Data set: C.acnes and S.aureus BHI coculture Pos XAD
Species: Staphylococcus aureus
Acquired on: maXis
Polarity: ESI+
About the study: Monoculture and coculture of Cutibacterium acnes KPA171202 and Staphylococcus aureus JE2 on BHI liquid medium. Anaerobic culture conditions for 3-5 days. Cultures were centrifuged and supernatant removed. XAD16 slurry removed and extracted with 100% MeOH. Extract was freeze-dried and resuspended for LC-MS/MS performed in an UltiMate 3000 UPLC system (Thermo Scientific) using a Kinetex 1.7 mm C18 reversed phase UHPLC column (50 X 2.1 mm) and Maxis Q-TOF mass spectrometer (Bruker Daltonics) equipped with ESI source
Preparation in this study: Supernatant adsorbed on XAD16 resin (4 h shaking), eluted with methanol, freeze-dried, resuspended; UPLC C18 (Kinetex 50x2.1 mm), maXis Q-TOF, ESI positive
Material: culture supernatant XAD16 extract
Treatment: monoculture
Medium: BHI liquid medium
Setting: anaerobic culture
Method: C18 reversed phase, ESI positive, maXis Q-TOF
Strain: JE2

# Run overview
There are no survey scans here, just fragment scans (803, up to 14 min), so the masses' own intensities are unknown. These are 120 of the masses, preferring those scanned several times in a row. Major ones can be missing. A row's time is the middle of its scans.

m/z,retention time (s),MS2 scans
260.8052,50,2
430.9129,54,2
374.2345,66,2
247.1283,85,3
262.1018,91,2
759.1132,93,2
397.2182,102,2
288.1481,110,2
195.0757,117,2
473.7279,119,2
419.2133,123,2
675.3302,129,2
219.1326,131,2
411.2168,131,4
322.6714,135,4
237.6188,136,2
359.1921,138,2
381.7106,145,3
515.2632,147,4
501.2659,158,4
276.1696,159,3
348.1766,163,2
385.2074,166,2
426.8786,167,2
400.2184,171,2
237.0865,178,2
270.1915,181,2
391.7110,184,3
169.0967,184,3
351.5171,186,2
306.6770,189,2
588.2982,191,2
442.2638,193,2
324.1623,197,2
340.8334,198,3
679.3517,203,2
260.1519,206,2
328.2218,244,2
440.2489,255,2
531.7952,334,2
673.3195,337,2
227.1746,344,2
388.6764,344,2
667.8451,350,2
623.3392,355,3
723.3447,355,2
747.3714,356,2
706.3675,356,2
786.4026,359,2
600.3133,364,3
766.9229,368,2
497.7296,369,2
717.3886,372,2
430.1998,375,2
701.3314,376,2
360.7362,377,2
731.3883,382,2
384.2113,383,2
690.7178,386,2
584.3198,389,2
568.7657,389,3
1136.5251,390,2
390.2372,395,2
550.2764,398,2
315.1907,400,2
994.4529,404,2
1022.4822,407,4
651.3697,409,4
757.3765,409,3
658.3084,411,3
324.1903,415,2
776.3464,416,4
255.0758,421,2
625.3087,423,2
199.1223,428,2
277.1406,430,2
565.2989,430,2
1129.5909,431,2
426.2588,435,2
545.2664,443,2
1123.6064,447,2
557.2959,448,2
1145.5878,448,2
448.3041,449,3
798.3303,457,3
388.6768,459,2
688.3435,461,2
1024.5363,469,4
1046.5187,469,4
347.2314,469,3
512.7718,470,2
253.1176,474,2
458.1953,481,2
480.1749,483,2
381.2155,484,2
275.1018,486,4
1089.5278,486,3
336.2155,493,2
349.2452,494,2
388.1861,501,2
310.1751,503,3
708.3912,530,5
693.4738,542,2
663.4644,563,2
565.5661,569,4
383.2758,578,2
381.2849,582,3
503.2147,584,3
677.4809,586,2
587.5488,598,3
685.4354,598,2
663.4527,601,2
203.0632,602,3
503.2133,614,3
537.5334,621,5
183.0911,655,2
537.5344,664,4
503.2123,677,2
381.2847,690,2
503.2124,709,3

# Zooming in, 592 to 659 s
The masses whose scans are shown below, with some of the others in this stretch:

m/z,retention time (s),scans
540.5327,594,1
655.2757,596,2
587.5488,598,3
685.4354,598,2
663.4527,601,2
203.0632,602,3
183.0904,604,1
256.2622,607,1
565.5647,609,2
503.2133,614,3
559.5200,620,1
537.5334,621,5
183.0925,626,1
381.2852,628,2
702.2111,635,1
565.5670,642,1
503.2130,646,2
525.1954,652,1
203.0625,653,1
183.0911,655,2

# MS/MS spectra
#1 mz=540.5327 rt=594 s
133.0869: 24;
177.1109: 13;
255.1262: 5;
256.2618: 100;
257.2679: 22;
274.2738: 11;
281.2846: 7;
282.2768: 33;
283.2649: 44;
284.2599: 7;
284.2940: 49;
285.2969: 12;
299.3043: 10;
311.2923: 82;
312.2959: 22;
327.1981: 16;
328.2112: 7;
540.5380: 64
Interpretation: Candidate ion formulas, none certain: C34H70NO3+, score 0.62. The first would be C34H69NO3 as [M+H]+. Under C34H70NO3+: peaks explained: 311.2923 C20H39O2+, 284.2940 C18H38NO+, 282.2768 C18H36NO+, 281.2846 C19H37O+, 274.2738 C16H36NO2+, 256.2618 C16H34NO+.

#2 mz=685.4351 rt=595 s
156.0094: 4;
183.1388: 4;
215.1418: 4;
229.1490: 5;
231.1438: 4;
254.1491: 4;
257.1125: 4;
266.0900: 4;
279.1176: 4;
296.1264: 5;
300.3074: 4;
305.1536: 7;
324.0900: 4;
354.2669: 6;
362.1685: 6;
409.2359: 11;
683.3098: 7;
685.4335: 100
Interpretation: The ion is C42H63NaO4P+. This ion alone may not settle the call.

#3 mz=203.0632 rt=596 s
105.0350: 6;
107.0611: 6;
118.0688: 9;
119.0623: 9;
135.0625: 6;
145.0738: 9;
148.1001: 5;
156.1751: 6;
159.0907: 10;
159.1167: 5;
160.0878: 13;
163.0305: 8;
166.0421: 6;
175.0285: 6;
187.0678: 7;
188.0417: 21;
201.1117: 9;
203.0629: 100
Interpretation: The ion is C11H11N2S+. This scan alone may not settle the call.

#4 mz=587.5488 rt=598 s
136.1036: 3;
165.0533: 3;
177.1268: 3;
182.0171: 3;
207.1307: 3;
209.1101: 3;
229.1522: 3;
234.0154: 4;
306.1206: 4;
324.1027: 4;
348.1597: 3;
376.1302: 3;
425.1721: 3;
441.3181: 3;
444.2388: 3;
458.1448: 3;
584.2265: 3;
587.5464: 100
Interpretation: The ion is C36H72N2NaO2+. This ion alone may not settle the call.

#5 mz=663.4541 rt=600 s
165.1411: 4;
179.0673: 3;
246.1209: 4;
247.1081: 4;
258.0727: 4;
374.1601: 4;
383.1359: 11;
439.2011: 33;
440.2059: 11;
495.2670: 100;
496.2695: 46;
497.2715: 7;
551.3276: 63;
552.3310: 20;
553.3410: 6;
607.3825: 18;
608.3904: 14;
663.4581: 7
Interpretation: [M+H]+ of C42H63O4P, probably Tris(2,4-di-tert-butylphenyl)phosphate, CC(C)(C)c1ccc(OP(=O)(Oc2ccc(C(C)(C)C)cc2C(C)(C)C)Oc2ccc(C(C)(C)C)cc2C(C)(C)C)c(C(C)(C)C)c1. Likely class: Organic phosphoric acids and derivatives.
Fragment ions:
- 439.2011 C26H32O4P+
- 495.2670 C30H40O4P+
- 551.3276 C34H48O4P+
- 553.3410 C34H50O4P+
- 663.4581 C42H64O4P+ (precursor)
Possible structures for C42H63O4P [M+H]+ (probability):
- Tris(2,4-di-tert-butylphenyl)phosphate, CC(C)(C)c1ccc(OP(=O)(Oc2ccc(C(C)(C)C)cc2C(C)(C)C)Oc2ccc(C(C)(C)C)cc2C(C)(C)C)c(C(C)(C)C)c1, p=0.82
- not listed, p=0.18

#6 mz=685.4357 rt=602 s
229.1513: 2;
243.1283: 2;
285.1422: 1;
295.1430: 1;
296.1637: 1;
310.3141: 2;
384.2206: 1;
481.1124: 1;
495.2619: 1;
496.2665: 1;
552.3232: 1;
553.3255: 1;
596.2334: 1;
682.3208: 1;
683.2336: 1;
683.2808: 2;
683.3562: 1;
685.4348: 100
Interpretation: Elutes with scan 5, and together they fit one molecule, C42H63O4P, as [M+H]+ there and [M+Na]+ here. That would make the ion C42H63NaO4P+.

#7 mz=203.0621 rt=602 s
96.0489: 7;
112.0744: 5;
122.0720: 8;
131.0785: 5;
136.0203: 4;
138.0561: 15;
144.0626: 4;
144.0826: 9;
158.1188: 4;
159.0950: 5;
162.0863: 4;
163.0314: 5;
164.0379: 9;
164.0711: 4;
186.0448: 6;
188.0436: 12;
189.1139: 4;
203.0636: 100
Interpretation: Tentative composition C11H11N2S+. This scan alone may not settle the call.

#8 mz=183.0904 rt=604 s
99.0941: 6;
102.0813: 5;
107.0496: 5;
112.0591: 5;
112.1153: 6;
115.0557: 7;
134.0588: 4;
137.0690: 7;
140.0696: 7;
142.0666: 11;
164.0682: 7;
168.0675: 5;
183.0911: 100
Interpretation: The ion is C12H11N2+. This scan alone may not settle the call.

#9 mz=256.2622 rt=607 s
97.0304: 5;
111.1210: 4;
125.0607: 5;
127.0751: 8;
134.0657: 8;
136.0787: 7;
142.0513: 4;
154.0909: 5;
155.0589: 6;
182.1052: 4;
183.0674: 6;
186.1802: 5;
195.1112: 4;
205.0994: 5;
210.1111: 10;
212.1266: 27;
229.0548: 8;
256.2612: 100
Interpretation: The ion is C16H34NO+. This scan alone may not settle the call.

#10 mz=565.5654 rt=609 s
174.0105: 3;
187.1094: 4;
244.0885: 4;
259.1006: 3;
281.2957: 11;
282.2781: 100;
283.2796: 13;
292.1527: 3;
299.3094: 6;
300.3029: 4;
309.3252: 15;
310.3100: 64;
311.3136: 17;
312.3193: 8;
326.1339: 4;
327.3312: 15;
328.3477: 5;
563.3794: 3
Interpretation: Likely N-[2-(hexadecanoylamino)ethyl]octadecanamide, CCCCCCCCCCCCCCCCCC(=O)NCCNC(=O)CCCCCCCCCCCCCCC or a close isomer (C36H72N2O2, [M+H]+). Likely class: Fatty Acyls. This scan alone may not settle the call.
Fragment ions:
- 281.2957 C18H37N2+
- 282.2781 C18H36NO+
- 309.3252 C20H41N2+
- 310.3100 C20H40NO+

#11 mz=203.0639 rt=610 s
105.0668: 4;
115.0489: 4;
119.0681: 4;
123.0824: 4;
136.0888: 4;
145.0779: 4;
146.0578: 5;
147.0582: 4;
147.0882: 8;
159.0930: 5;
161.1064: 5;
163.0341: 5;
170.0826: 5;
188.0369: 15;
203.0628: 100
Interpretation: The ion is C11H11N2S+. This scan alone may not settle the call.

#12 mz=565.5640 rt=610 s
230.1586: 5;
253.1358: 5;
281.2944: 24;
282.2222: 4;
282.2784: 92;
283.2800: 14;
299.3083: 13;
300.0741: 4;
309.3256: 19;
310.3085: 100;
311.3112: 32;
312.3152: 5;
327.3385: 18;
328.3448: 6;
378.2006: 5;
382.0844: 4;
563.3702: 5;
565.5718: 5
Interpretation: Likely N-[2-(hexadecanoylamino)ethyl]octadecanamide, CCCCCCCCCCCCCCCCCC(=O)NCCNC(=O)CCCCCCCCCCCCCCC or a close isomer (C36H72N2O2, [M+H]+). Likely class: Fatty Acyls.
Fragment ions:
- 281.2944 C18H37N2+
- 282.2784 C18H36NO+
- 309.3256 C20H41N2+
- 310.3085 C20H40NO+

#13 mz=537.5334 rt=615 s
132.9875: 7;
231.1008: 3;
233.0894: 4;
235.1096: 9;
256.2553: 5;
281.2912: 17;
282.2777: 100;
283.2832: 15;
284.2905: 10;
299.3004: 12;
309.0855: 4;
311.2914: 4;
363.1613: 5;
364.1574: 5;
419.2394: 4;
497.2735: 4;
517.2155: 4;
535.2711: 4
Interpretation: Tentatively N-[2-(hexadecanoylamino)ethyl]hexadecanamide, CCCCCCCCCCCCCCCC(=O)NCCNC(=O)CCCCCCCCCCCCCCC or a related isomer (C34H68N2O2, [M+H]+). This scan alone may not settle the call.
Fragment ions:
- 282.2777 C18H36NO+
- 311.2914 C20H39O2+

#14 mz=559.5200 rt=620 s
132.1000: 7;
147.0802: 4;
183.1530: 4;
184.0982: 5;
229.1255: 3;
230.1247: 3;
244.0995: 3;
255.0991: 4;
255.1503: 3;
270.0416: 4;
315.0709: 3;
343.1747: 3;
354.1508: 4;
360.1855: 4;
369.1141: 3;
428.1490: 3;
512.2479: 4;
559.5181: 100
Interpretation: Tentative composition C34H68N2NaO2+. This ion alone may not settle the call.

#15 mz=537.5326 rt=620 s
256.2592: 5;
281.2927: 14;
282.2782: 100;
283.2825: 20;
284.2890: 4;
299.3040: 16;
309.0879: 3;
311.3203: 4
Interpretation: Tentatively N-[2-(hexadecanoylamino)ethyl]hexadecanamide, CCCCCCCCCCCCCCCC(=O)NCCNC(=O)CCCCCCCCCCCCCCC or a related isomer (C34H68N2O2, [M+H]+). This scan alone may not settle the call.
Fragment ions:
- 281.2927 C18H37N2+
- 282.2782 C18H36NO+
- 299.3040 C18H39N2O+

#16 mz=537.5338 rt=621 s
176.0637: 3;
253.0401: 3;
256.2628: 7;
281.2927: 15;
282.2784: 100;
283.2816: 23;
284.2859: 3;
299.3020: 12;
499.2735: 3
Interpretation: Tentatively N-[2-(hexadecanoylamino)ethyl]hexadecanamide, CCCCCCCCCCCCCCCC(=O)NCCNC(=O)CCCCCCCCCCCCCCC or a related isomer (C34H68N2O2, [M+H]+). Likely class: Fatty Acyls. This scan alone may not settle the call.
Fragment ions:
- 256.2628 C16H34NO+
- 281.2927 C18H37N2+
- 282.2784 C18H36NO+

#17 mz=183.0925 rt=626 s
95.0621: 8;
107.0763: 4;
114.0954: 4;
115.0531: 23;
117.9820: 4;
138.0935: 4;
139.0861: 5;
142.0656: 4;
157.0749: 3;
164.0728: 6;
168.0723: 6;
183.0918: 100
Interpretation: The ion is C12H11N2+. This scan alone may not settle the call.

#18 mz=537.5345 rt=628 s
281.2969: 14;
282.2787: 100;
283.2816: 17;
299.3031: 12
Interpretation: Tentatively N-[2-(hexadecanoylamino)ethyl]hexadecanamide, CCCCCCCCCCCCCCCC(=O)NCCNC(=O)CCCCCCCCCCCCCCC or a related isomer (C34H68N2O2, [M+H]+). Likely class: Fatty Acyls. This scan alone may not settle the call.
Fragment ions:
- 282.2787 C18H36NO+
- 299.3031 C18H39N2O+

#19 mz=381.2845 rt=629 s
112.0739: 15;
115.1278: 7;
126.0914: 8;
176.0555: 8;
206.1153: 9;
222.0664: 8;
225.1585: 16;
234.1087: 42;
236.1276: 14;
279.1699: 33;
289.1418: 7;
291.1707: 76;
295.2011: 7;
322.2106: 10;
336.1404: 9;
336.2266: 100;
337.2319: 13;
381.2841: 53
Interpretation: C20H37N4O3+; most likely C20H36N4O3 as [M+H]+. No structure assigned.
Fragment ions:
- 126.0914 C7H12NO+
- 225.1585 C12H21N2O2+
- 236.1276 C13H18NO3+
- 279.1699 C15H23N2O3+
- 295.2011 C16H27N2O3+
- 322.2106 C17H28N3O3+
- 336.2266 C18H30N3O3+
- 381.2841 C20H37N4O3+ (precursor)
Possible structures for C20H36N4O3 [M+H]+ (probability):
- CCCCN1C(=O)C(CC(=O)NCCCN(C)C)CC(C(=O)N(C)C)=C1C, p=0.11
- not listed, p=0.89

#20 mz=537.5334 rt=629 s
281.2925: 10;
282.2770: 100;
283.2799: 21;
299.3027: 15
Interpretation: Tentatively N-[2-(hexadecanoylamino)ethyl]hexadecanamide, CCCCCCCCCCCCCCCC(=O)NCCNC(=O)CCCCCCCCCCCCCCC or a related isomer (C34H68N2O2, [M+H]+). This scan alone may not settle the call.
Fragment ions:
- 281.2925 C18H37N2+
- 282.2770 C18H36NO+
- 299.3027 C18H39N2O+

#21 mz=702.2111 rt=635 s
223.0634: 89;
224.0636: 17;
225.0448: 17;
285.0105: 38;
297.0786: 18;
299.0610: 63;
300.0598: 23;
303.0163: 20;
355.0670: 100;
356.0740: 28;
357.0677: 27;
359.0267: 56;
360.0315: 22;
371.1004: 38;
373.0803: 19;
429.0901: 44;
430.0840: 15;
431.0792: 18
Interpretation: Likely siloxane background ion.

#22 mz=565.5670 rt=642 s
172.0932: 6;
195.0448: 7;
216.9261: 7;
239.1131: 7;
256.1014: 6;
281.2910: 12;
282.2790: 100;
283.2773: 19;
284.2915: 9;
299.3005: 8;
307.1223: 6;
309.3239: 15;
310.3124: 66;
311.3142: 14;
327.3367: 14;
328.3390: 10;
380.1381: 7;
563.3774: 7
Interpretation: Tentatively N-[2-(hexadecanoylamino)ethyl]octadecanamide, CCCCCCCCCCCCCCCCCC(=O)NCCNC(=O)CCCCCCCCCCCCCCC or a related isomer (C36H72N2O2, [M+H]+). This scan alone may not settle the call.
Fragment ions:
- 282.2790 C18H36NO+
- 309.3239 C20H41N2+
- 327.3367 C20H43N2O+

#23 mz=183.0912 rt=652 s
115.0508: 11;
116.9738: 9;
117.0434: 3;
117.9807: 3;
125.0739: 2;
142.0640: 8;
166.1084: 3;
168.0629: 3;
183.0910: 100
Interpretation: The ion is C12H11N2+.

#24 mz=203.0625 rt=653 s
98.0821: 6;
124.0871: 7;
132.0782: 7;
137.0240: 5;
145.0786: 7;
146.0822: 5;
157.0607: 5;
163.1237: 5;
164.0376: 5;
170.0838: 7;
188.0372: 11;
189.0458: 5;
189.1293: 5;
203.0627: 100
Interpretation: The ion is C11H11N2S+. This scan alone may not settle the call.

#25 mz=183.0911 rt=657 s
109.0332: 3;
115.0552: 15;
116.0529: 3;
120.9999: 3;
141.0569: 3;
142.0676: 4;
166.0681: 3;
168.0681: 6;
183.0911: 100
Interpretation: The ion is C12H11N2+. This scan alone may not settle the call.

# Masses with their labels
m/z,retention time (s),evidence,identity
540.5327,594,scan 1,unknown
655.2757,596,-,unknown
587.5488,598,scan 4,probably C36H72N2NaO2+
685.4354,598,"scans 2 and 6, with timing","probably [M+Na]+ of the molecule that gives 663.4527 (likely Tris(2,4-di-tert-butylphenyl)phosphate), usually a lab contaminant"
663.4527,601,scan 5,"likely Tris(2,4-di-tert-butylphenyl)phosphate, C42H63O4P [M+H]+, usually a lab contaminant"
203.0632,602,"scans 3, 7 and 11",probably C11H11N2S+
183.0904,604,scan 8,probably C12H11N2+
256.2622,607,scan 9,probably C16H34NO+
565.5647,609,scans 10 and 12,"likely N-[2-(hexadecanoylamino)ethyl]octadecanamide or an isomer, C36H72N2O2 [M+H]+, usually a lab contaminant"
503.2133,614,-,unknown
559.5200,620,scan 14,tentatively C34H68N2NaO2+
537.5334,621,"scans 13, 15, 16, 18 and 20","tentatively N-[2-(hexadecanoylamino)ethyl]hexadecanamide or an isomer, C34H68N2O2 [M+H]+, usually a lab contaminant"
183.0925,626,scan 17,probably C12H11N2+
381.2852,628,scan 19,probably C20H36N4O3 [M+H]+
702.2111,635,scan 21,probably a siloxane background ion
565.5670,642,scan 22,"tentatively N-[2-(hexadecanoylamino)ethyl]octadecanamide or an isomer, C36H72N2O2 [M+H]+, usually a lab contaminant"
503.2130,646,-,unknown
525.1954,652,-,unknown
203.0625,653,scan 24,probably C11H11N2S+
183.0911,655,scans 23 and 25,probably C12H11N2+

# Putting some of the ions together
- At 601 s, 2 masses probably come from one molecule, likely Tris(2,4-di-tert-butylphenyl)phosphate (C42H63O4P), usually a lab contaminant: 663.4527 [M+H]+ and 685.4354 [M+Na]+.